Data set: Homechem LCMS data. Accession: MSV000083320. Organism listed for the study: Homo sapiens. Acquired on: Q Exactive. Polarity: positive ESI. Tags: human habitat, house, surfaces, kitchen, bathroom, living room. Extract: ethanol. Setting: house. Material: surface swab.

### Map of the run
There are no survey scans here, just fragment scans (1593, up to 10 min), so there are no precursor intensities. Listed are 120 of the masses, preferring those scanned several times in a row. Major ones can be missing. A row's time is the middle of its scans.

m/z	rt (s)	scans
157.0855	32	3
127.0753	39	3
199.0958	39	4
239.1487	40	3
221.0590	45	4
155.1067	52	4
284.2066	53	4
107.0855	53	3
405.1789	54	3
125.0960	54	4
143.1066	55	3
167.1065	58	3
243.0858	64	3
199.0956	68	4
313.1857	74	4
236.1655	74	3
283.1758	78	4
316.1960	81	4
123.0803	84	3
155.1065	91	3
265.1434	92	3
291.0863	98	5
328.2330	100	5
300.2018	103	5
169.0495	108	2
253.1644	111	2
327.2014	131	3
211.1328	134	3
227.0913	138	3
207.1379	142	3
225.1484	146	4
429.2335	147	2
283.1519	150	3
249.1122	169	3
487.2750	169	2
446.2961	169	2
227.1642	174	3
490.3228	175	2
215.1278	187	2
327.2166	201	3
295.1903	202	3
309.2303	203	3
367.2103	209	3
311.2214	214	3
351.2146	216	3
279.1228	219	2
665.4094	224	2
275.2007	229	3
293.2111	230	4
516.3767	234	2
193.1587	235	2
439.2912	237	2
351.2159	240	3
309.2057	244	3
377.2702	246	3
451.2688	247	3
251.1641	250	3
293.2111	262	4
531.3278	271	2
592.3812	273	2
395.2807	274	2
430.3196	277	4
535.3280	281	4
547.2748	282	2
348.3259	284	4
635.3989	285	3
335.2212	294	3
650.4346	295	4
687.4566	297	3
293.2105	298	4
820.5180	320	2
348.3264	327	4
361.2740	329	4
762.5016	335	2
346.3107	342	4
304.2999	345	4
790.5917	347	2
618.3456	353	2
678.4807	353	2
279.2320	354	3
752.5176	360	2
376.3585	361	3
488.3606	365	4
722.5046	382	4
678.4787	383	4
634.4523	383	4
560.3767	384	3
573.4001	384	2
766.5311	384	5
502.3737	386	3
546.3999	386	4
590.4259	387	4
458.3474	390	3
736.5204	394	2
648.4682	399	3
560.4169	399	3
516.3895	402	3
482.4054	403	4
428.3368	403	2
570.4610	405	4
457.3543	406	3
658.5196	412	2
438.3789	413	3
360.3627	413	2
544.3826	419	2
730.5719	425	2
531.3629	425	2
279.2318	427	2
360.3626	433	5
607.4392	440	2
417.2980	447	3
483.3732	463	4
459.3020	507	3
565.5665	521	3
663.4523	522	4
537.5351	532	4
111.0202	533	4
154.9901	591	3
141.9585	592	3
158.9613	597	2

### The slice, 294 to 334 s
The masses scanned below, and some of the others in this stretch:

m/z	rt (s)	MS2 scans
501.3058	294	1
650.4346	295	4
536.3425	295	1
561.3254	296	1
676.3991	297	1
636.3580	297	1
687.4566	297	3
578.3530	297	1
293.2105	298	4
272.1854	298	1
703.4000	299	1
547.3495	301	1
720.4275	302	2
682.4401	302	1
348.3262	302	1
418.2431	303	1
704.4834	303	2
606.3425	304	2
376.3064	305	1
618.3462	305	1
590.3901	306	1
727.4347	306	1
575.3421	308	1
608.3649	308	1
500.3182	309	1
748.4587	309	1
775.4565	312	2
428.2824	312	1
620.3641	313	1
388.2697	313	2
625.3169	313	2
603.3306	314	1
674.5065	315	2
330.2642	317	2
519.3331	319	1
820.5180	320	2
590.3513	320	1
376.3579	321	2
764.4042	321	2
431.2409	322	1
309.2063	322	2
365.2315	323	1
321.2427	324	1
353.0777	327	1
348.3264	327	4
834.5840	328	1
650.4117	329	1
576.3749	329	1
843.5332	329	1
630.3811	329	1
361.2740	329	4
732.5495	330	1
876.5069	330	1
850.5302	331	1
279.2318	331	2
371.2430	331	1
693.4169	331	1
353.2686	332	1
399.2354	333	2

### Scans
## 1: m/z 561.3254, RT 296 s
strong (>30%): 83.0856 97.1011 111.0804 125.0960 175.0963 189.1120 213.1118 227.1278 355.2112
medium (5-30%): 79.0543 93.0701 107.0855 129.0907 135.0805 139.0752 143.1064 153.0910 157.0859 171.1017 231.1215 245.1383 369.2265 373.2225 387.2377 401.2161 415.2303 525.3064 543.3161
Best ion formula, uncertain: C28H49O11+.
Peak formulas, by exact mass:
  543.3161 = C28H47O10+
  525.3064 = C28H45O9+
  401.2161 = C20H33O8+
  387.2377 = C20H35O7+
  373.2225 = C19H33O7+
  369.2265 = C20H33O6+
  355.2112 = C19H31O6+
  245.1383 = C12H21O5+
  227.1278 = C12H19O4+
  213.1118 = C11H17O4+
  189.1120 = C9H17O4+
  175.0963 = C8H15O4+
  171.1017 = C9H15O3+
  157.0859 = C8H13O3+
  153.0910 = C9H13O2+
  143.1064 = C8H15O2+
  139.0752 = C8H11O2+
  135.0805 = C9H11O+
  129.0907 = C7H13O2+
  125.0960 = C8H13O+
  111.0804 = C7H11O+
  107.0855 = C8H11+
  97.1011 = C7H13+
  93.0701 = C7H9+
  83.0856 = C6H11+
  79.0543 = C6H7+

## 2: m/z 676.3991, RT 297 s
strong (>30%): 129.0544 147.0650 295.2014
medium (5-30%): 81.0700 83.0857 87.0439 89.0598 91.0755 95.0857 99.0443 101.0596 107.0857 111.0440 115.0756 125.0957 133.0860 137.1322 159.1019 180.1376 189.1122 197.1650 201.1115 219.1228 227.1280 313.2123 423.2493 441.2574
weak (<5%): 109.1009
Small ions: 159.1019 C8H15O3+, 147.0650 C6H11O4+, 137.1322 C10H17+, 133.0860 C6H13O3+, 129.0544 C6H9O3+, 125.0957 C8H13O+, 115.0756 C6H11O2+, 111.0440 C6H7O2+, 107.0857 C8H11+, 101.0596 C5H9O2+, 99.0443 C5H7O2+, 95.0857 C7H11+, 91.0755 C4H11O2+, 89.0598 C4H9O2+, 87.0439 C4H7O2+, 83.0857 C6H11+, 81.0700 C6H9+.

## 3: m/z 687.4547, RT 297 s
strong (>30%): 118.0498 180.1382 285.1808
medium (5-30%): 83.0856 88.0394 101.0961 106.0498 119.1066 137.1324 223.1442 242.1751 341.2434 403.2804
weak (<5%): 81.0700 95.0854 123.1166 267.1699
C34H63N4O10+; most likely C34H62N4O10 as [M+H]+. No structure assigned. (p = 0.82). Likely class: Carboxylic acids and derivatives.
Candidates for C34H62N4O10 [M+H]+, with the chance of each:
  0.15 CC1(C)CC(NC(=O)OCCCCCCOC(=O)NC2CC(C)(C)CC(C)(CNC(=O)OCCO)C2)CC(C)(CNC(=O)OCCO)C1 (in silico)
  0.03 CC1(C)CC(NC(=O)OCCO)CC(C)(CNC(=O)OCCCCCCOC(=O)NCC2(C)CC(NC(=O)OCCO)CC(C)(C)C2)C1 (in silico)
  0.82 not listed
Peak formulas, by exact mass:
  403.2804 = C20H39N2O6+
  341.2434 = C18H33N2O4+
  285.1808 = C14H25N2O4+
  267.1699 = C14H23N2O3+
  242.1751 = C13H24NO3+
  223.1442 = C12H19N2O2+
  180.1382 = C11H18NO+
  137.1324 = C10H17+
  119.1066 = C6H15O2+
  118.0498 = C4H8NO3+
  106.0498 = C3H8NO3+
  101.0961 = C6H13O+
  95.0854 = C7H11+
  88.0394 = C3H6NO2+
  83.0856 = C6H11+
  81.0700 = C6H9+

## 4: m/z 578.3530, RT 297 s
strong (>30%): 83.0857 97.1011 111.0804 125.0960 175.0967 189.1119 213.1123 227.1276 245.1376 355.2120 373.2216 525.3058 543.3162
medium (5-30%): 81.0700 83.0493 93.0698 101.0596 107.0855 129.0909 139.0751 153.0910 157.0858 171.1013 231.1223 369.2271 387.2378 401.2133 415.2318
Best ion formula, uncertain: C28H52NO11+.
Peak formulas, by exact mass:
  543.3162 = C28H47O10+
  525.3058 = C28H45O9+
  415.2318 = C21H35O8+
  387.2378 = C20H35O7+
  373.2216 = C19H33O7+
  369.2271 = C20H33O6+
  355.2120 = C19H31O6+
  245.1376 = C12H21O5+
  231.1223 = C11H19O5+
  227.1276 = C12H19O4+
  213.1123 = C11H17O4+
  189.1119 = C9H17O4+
  175.0967 = C8H15O4+
  171.1013 = C9H15O3+
  157.0858 = C8H13O3+
  153.0910 = C9H13O2+
  139.0751 = C8H11O2+
  129.0909 = C7H13O2+
  125.0960 = C8H13O+
  111.0804 = C7H11O+
  107.0855 = C8H11+
  101.0596 = C5H9O2+
  97.1011 = C7H13+
  93.0698 = C7H9+
  83.0857 = C6H11+
  83.0493 = C5H7O+
  81.0700 = C6H9+

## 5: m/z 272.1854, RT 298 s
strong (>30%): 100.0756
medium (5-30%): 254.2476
Best ion formula, uncertain: C14H26NO4+. (p = 0.56).
Peak formulas, by exact mass:
  100.0756 = C5H10NO+

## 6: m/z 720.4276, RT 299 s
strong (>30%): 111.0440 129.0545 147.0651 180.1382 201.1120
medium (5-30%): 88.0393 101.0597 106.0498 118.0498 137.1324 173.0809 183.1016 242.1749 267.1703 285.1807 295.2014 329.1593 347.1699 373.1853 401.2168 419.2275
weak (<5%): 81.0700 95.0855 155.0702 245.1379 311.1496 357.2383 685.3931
Best ion formula, uncertain: C34H62N3O13+. (p = 0.64).
Peak formulas, by exact mass:
  419.2275 = C20H35O9+
  401.2168 = C20H33O8+
  373.1853 = C18H29O8+
  347.1699 = C16H27O8+
  329.1593 = C16H25O7+
  311.1496 = C16H23O6+
  295.2014 = C16H27N2O3+
  285.1807 = C14H25N2O4+
  267.1703 = C14H23N2O3+
  242.1749 = C13H24NO3+
  201.1120 = C10H17O4+
  183.1016 = C10H15O3+
  180.1382 = C11H18NO+
  173.0809 = C8H13O4+
  147.0651 = C6H11O4+
  137.1324 = C10H17+
  129.0545 = C6H9O3+
  118.0498 = C4H8NO3+
  111.0440 = C6H7O2+
  106.0498 = C3H8NO3+
  101.0597 = C5H9O2+
  88.0393 = C3H6NO2+

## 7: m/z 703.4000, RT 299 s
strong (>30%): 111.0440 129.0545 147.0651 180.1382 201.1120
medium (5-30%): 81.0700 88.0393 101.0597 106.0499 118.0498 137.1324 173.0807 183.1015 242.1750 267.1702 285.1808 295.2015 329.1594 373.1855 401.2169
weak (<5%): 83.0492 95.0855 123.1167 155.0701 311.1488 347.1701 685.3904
Small ions: 173.0807 C8H13O4+, 147.0651 C6H11O4+, 137.1324 C10H17+, 129.0545 C6H9O3+, 118.0498 C4H8NO3+, 111.0440 C6H7O2+, 106.0499 C3H8NO3+, 101.0597 C5H9O2+, 88.0393 C3H6NO2+, 81.0700 C6H9+. Candidate ion formulas, none certain: C34H59N2O13+ 0.31.

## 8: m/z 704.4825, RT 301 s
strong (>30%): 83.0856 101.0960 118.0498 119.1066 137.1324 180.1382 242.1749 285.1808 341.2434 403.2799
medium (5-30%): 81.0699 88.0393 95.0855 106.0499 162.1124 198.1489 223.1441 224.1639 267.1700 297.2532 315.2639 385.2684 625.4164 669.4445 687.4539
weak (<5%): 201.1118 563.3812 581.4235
Mass differences fit H2O + NH3 to 669.4445. Candidate ion formulas, none certain: C37H67N3NaO8+ 0.71; C39H66N3O8+ 0.27. If right, neutral C37H67N3O8, [M+Na]+. If C37H67N3NaO8+: assigned ions: 687.4539 C37H64N2NaO8+, 403.2799 C20H39N2O6+, 341.2434 C18H33N2O4+, 315.2639 C17H35N2O3+, 297.2532 C17H33N2O2+, 285.1808 C14H25N2O4+, 267.1700 C14H23N2O3+, 242.1749 C13H24NO3+, 224.1639 C13H22NO2+, 223.1441 C12H19N2O2+, 201.1118 C10H17O4+, 198.1489 C11H20NO2+, 180.1382 C11H18NO+, 162.1124 C7H16NO3+, 137.1324 C10H17+, 119.1066 C6H15O2+, 118.0498 C4H8NO3+, 106.0499 C3H8NO3+, 101.0960 C6H13O+, 95.0855 C7H11+, 88.0393 C3H6NO2+, 83.0856 C6H11+, 81.0699 C6H9+.

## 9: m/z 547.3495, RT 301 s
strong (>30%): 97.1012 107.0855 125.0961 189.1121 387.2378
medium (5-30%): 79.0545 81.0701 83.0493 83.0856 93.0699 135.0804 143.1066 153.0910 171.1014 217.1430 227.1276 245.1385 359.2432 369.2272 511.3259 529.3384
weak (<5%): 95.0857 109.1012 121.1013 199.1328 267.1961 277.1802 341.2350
C28H51O10+; most likely C28H50O10 as [M+H]+. No structure assigned. (p = 0.83).
Peak formulas, by exact mass:
  529.3384 = C28H49O9+
  511.3259 = C28H47O8+
  387.2378 = C20H35O7+
  369.2272 = C20H33O6+
  359.2432 = C19H35O6+
  277.1802 = C17H25O3+
  245.1385 = C12H21O5+
  227.1276 = C12H19O4+
  217.1430 = C11H21O4+
  189.1121 = C9H17O4+
  171.1014 = C9H15O3+
  153.0910 = C9H13O2+
  143.1066 = C8H15O2+
  135.0804 = C9H11O+
  125.0961 = C8H13O+
  109.1012 = C8H13+
  107.0855 = C8H11+
  97.1012 = C7H13+
  93.0699 = C7H9+
  83.0856 = C6H11+
  83.0493 = C5H7O+
  81.0701 = C6H9+
  79.0545 = C6H7+

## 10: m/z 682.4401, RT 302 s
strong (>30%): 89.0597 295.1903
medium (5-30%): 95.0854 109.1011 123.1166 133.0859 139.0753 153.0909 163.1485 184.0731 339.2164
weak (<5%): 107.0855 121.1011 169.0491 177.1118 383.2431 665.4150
Small ions: 163.1485 C12H19+, 139.0753 C8H11O2+, 133.0859 C6H13O3+, 123.1166 C9H15+, 109.1011 C8H13+, 95.0854 C7H11+, 89.0597 C4H9O2+.

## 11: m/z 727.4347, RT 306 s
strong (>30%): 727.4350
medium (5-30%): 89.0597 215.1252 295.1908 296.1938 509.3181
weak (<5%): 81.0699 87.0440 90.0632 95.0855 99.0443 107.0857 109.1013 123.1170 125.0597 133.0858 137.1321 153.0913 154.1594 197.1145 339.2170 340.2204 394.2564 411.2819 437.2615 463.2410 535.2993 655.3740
Small ions: 154.1594 C10H20N+, 153.0913 C9H13O2+, 137.1321 C10H17+, 133.0858 C6H13O3+, 125.0597 C7H9O2+, 123.1170 C9H15+, 109.1013 C8H13+, 107.0857 C8H11+, 99.0443 C5H7O2+, 95.0855 C7H11+, 89.0597 C4H9O2+, 87.0440 C4H7O2+, 81.0699 C6H9+.

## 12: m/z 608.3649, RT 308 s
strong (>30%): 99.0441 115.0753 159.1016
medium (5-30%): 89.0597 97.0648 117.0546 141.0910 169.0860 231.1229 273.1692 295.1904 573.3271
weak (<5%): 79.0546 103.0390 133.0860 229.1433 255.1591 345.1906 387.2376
C29H54NO12+; most likely C29H50O12 as [M+NH4]+. No structure assigned. (p = 0.91).
Peak formulas, by exact mass:
  573.3271 = C29H49O11+
  387.2376 = C20H35O7+
  295.1904 = C17H27O4+
  273.1692 = C14H25O5+
  231.1229 = C11H19O5+
  169.0860 = C9H13O3+
  159.1016 = C8H15O3+
  141.0910 = C8H13O2+
  117.0546 = C5H9O3+
  115.0753 = C6H11O2+
  99.0441 = C5H7O2+
  97.0648 = C6H9O+
  89.0597 = C4H9O2+

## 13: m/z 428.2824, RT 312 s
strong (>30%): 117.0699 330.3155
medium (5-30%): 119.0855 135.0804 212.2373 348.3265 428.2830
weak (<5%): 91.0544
Formula C23H41NO4S ([M+H]+), rings plus double bonds: 4. No structure assigned.
Peak formulas, by exact mass:
  428.2830 = C23H42NO4S+ (precursor)
  348.3265 = C23H42NO+
  330.3155 = C23H40N+
  212.2373 = C14H30N+
  135.0804 = C9H11O+
  119.0855 = C9H11+
  117.0699 = C9H9+

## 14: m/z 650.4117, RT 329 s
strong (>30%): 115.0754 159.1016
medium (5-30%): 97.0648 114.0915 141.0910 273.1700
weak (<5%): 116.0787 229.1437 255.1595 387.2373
Best ion formula, uncertain: C32H60NO12+. (p = 0.56).
Peak formulas, by exact mass:
  273.1700 = C14H25O5+
  159.1016 = C8H15O3+
  141.0910 = C8H13O2+
  115.0754 = C6H11O2+
  97.0648 = C6H9O+

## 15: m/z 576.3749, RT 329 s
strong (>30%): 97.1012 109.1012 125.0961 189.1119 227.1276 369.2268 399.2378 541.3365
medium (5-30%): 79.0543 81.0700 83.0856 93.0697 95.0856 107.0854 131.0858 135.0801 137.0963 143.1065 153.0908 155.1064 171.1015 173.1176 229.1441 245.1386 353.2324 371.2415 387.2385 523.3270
Best ion formula, uncertain: C29H54NO10+.
Peak formulas, by exact mass:
  541.3365 = C29H49O9+
  523.3270 = C29H47O8+
  399.2378 = C21H35O7+
  387.2385 = C20H35O7+
  369.2268 = C20H33O6+
  353.2324 = C20H33O5+
  245.1386 = C12H21O5+
  229.1441 = C12H21O4+
  227.1276 = C12H19O4+
  189.1119 = C9H17O4+
  173.1176 = C9H17O3+
  171.1015 = C9H15O3+
  155.1064 = C9H15O2+
  153.0908 = C9H13O2+
  143.1065 = C8H15O2+
  137.0963 = C9H13O+
  135.0801 = C9H11O+
  131.0858 = C10H11+
  125.0961 = C8H13O+
  109.1012 = C8H13+
  107.0854 = C8H11+
  97.1012 = C7H13+
  95.0856 = C7H11+
  93.0697 = C7H9+
  83.0856 = C6H11+
  81.0700 = C6H9+
  79.0543 = C6H7+

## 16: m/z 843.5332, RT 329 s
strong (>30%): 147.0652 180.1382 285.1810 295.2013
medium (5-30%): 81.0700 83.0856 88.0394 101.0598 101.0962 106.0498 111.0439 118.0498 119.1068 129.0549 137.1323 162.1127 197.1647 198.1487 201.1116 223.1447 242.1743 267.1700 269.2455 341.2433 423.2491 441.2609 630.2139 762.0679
Small ions: 162.1127 C7H16NO3+, 147.0652 C6H11O4+, 137.1323 C10H17+, 129.0549 C6H9O3+, 119.1068 C6H15O2+, 118.0498 C4H8NO3+, 111.0439 C6H7O2+, 106.0498 C3H8NO3+, 101.0962 C6H13O+, 101.0598 C5H9O2+, 88.0394 C3H6NO2+, 83.0856 C6H11+, 81.0700 C6H9+.

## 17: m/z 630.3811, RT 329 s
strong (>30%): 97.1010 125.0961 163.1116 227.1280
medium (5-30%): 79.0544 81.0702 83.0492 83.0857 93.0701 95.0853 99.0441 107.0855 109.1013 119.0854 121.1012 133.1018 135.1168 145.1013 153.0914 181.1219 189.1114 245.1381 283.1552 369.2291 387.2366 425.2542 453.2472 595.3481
Small ions: 163.1116 C11H15O+, 153.0914 C9H13O2+, 145.1013 C11H13+, 135.1168 C10H15+, 125.0961 C8H13O+, 121.1012 C9H13+, 119.0854 C9H11+, 109.1013 C8H13+, 107.0855 C8H11+, 99.0441 C5H7O2+, 97.1010 C7H13+, 95.0853 C7H11+, 93.0701 C7H9+, 83.0857 C6H11+, 83.0492 C5H7O+, 81.0702 C6H9+, 79.0544 C6H7+.

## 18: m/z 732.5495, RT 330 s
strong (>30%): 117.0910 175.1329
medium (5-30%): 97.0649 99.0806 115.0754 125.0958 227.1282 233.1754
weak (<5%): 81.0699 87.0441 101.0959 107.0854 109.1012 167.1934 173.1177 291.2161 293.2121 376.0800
Tentatively PPG (12), CC(O)COC(C)COC(C)COC(C)COC(C)COC(C)COC(C)COC(C)COC(C)COC(C)COC(C)COC(C)CO (C36H74O13, [M+NH4]+). (p = 0.68). Likely class: Organooxygen compounds.
Candidates for C36H74O13 [M+NH4]+, with the chance of each:
  0.68 PPG (12), CC(O)COC(C)COC(C)COC(C)COC(C)COC(C)COC(C)COC(C)COC(C)COC(C)COC(C)COC(C)CO
  0.05 OCCCOCCCOCCCOCCCOCCCOCCCOCCCOCCCOCCCOCCCOCCCOCCCO
  0.27 not listed
Peak formulas, by exact mass:
  291.2161 = C15H31O5+
  233.1754 = C12H25O4+
  227.1282 = C12H19O4+
  175.1329 = C9H19O3+
  125.0958 = C8H13O+
  117.0910 = C6H13O2+
  115.0754 = C6H11O2+
  99.0806 = C6H11O+
  97.0649 = C6H9O+
  81.0699 = C6H9+

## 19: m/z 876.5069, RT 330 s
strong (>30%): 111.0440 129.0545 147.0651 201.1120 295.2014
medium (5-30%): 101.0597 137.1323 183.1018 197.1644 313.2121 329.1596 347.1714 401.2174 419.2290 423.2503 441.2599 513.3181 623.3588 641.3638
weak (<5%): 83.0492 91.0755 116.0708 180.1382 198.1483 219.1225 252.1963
Small ions: 147.0651 C6H11O4+, 137.1323 C10H17+, 129.0545 C6H9O3+, 111.0440 C6H7O2+, 101.0597 C5H9O2+.

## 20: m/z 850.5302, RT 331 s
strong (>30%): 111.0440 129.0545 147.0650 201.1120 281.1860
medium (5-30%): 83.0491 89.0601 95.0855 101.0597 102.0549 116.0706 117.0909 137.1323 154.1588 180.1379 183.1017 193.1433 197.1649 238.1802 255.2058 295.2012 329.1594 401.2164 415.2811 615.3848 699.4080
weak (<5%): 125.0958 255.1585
Small ions: 154.1588 C10H20N+, 147.0650 C6H11O4+, 137.1323 C10H17+, 129.0545 C6H9O3+, 117.0909 C6H13O2+, 116.0706 C5H10NO2+, 111.0440 C6H7O2+, 102.0549 C4H8NO2+, 101.0597 C5H9O2+, 95.0855 C7H11+, 89.0601 C4H9O2+, 83.0491 C5H7O+.

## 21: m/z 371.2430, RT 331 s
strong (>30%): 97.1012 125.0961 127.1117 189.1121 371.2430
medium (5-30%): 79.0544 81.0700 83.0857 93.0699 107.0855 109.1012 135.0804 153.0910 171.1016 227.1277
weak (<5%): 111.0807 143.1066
C20H35O6+; most likely C20H34O6 as [M+H]+. No structure assigned. (p = 0.80).
Peak formulas, by exact mass:
  371.2430 = C20H35O6+ (precursor)
  227.1277 = C12H19O4+
  189.1121 = C9H17O4+
  171.1016 = C9H15O3+
  153.0910 = C9H13O2+
  143.1066 = C8H15O2+
  135.0804 = C9H11O+
  127.1117 = C8H15O+
  125.0961 = C8H13O+
  111.0807 = C7H11O+
  109.1012 = C8H13+
  107.0855 = C8H11+
  97.1012 = C7H13+
  93.0699 = C7H9+
  83.0857 = C6H11+
  81.0700 = C6H9+
  79.0544 = C6H7+

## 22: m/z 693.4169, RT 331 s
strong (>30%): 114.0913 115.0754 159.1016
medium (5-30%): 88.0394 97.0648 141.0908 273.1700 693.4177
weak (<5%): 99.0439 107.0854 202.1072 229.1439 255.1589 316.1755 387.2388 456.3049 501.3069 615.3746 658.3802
Small ions: 159.1016 C8H15O3+, 141.0908 C8H13O2+, 115.0754 C6H11O2+, 114.0913 C6H12NO+, 97.0648 C6H9O+, 88.0394 C3H6NO2+. Candidate ion formulas, none certain: C33H61N2O13+ 0.31.

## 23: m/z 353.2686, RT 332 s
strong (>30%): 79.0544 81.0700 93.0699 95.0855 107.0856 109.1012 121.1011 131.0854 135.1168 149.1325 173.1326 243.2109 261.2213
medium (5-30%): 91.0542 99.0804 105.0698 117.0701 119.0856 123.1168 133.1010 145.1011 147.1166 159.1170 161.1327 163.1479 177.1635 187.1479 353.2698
A weak lead: MG 18:3, C21H36O4, [M+H]+. (p = 0.57).
Peak formulas, by exact mass:
  353.2698 = C21H37O4+ (precursor)
  261.2213 = C18H29O+
  243.2109 = C18H27+
  187.1479 = C14H19+
  177.1635 = C13H21+
  173.1326 = C13H17+
  163.1479 = C12H19+
  161.1327 = C12H17+
  159.1170 = C12H15+
  149.1325 = C11H17+
  147.1166 = C11H15+
  145.1011 = C11H13+
  135.1168 = C10H15+
  133.1010 = C10H13+
  131.0854 = C10H11+
  123.1168 = C9H15+
  121.1011 = C9H13+
  119.0856 = C9H11+
  117.0701 = C9H9+
  109.1012 = C8H13+
  107.0856 = C8H11+
  105.0698 = C8H9+
  99.0804 = C6H11O+
  95.0855 = C7H11+
  93.0699 = C7H9+
  91.0542 = C7H7+
  81.0700 = C6H9+
  79.0544 = C6H7+

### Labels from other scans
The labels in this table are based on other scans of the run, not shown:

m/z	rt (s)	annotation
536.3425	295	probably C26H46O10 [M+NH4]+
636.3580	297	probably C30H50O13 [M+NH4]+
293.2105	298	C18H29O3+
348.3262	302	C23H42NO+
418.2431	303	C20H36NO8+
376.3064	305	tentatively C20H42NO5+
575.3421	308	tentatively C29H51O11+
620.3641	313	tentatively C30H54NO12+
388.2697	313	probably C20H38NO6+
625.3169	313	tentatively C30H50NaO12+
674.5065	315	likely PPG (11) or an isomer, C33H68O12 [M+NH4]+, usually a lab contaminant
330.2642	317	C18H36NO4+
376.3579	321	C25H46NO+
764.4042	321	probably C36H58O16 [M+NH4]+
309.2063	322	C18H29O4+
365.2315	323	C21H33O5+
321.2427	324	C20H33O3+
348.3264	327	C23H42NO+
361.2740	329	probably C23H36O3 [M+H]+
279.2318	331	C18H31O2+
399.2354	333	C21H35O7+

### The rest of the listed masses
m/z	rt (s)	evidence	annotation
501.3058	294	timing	probably [M+H-H2O]+ of the molecule that gives 536.3425 (C26H46O10)
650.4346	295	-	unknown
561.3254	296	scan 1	tentatively C28H49O11+
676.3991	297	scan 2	unknown
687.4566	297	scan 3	probably C34H62N4O10 [M+H]+
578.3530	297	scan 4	tentatively C28H52NO11+
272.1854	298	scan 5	tentatively C14H26NO4+
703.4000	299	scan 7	unknown
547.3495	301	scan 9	probably C28H50O10 [M+H]+
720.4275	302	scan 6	tentatively C34H62N3O13+
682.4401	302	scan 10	unknown
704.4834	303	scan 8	unknown
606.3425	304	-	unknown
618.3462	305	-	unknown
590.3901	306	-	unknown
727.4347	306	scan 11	unknown
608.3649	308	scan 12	probably C29H50O12 [M+NH4]+
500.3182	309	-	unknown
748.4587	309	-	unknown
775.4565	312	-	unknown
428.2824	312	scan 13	probably C23H41NO4S [M+H]+
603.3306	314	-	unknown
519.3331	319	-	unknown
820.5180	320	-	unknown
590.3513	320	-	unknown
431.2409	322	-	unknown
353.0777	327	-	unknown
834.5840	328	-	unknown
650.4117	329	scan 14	tentatively C32H60NO12+
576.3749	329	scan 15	tentatively C29H54NO10+
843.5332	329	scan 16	unknown
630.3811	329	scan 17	unknown
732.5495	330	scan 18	tentatively PPG (12), C36H74O13 [M+NH4]+, usually a lab contaminant
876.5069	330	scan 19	unknown
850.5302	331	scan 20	unknown
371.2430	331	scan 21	probably C20H34O6 [M+H]+
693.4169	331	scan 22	unknown
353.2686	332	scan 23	tentatively MG 18:3, C21H36O4 [M+H]+

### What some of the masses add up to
- At 295 s, 2 masses probably come from one molecule, C26H46O10: 536.3425 [M+NH4]+ and 501.3058 [M+H-H2O]+.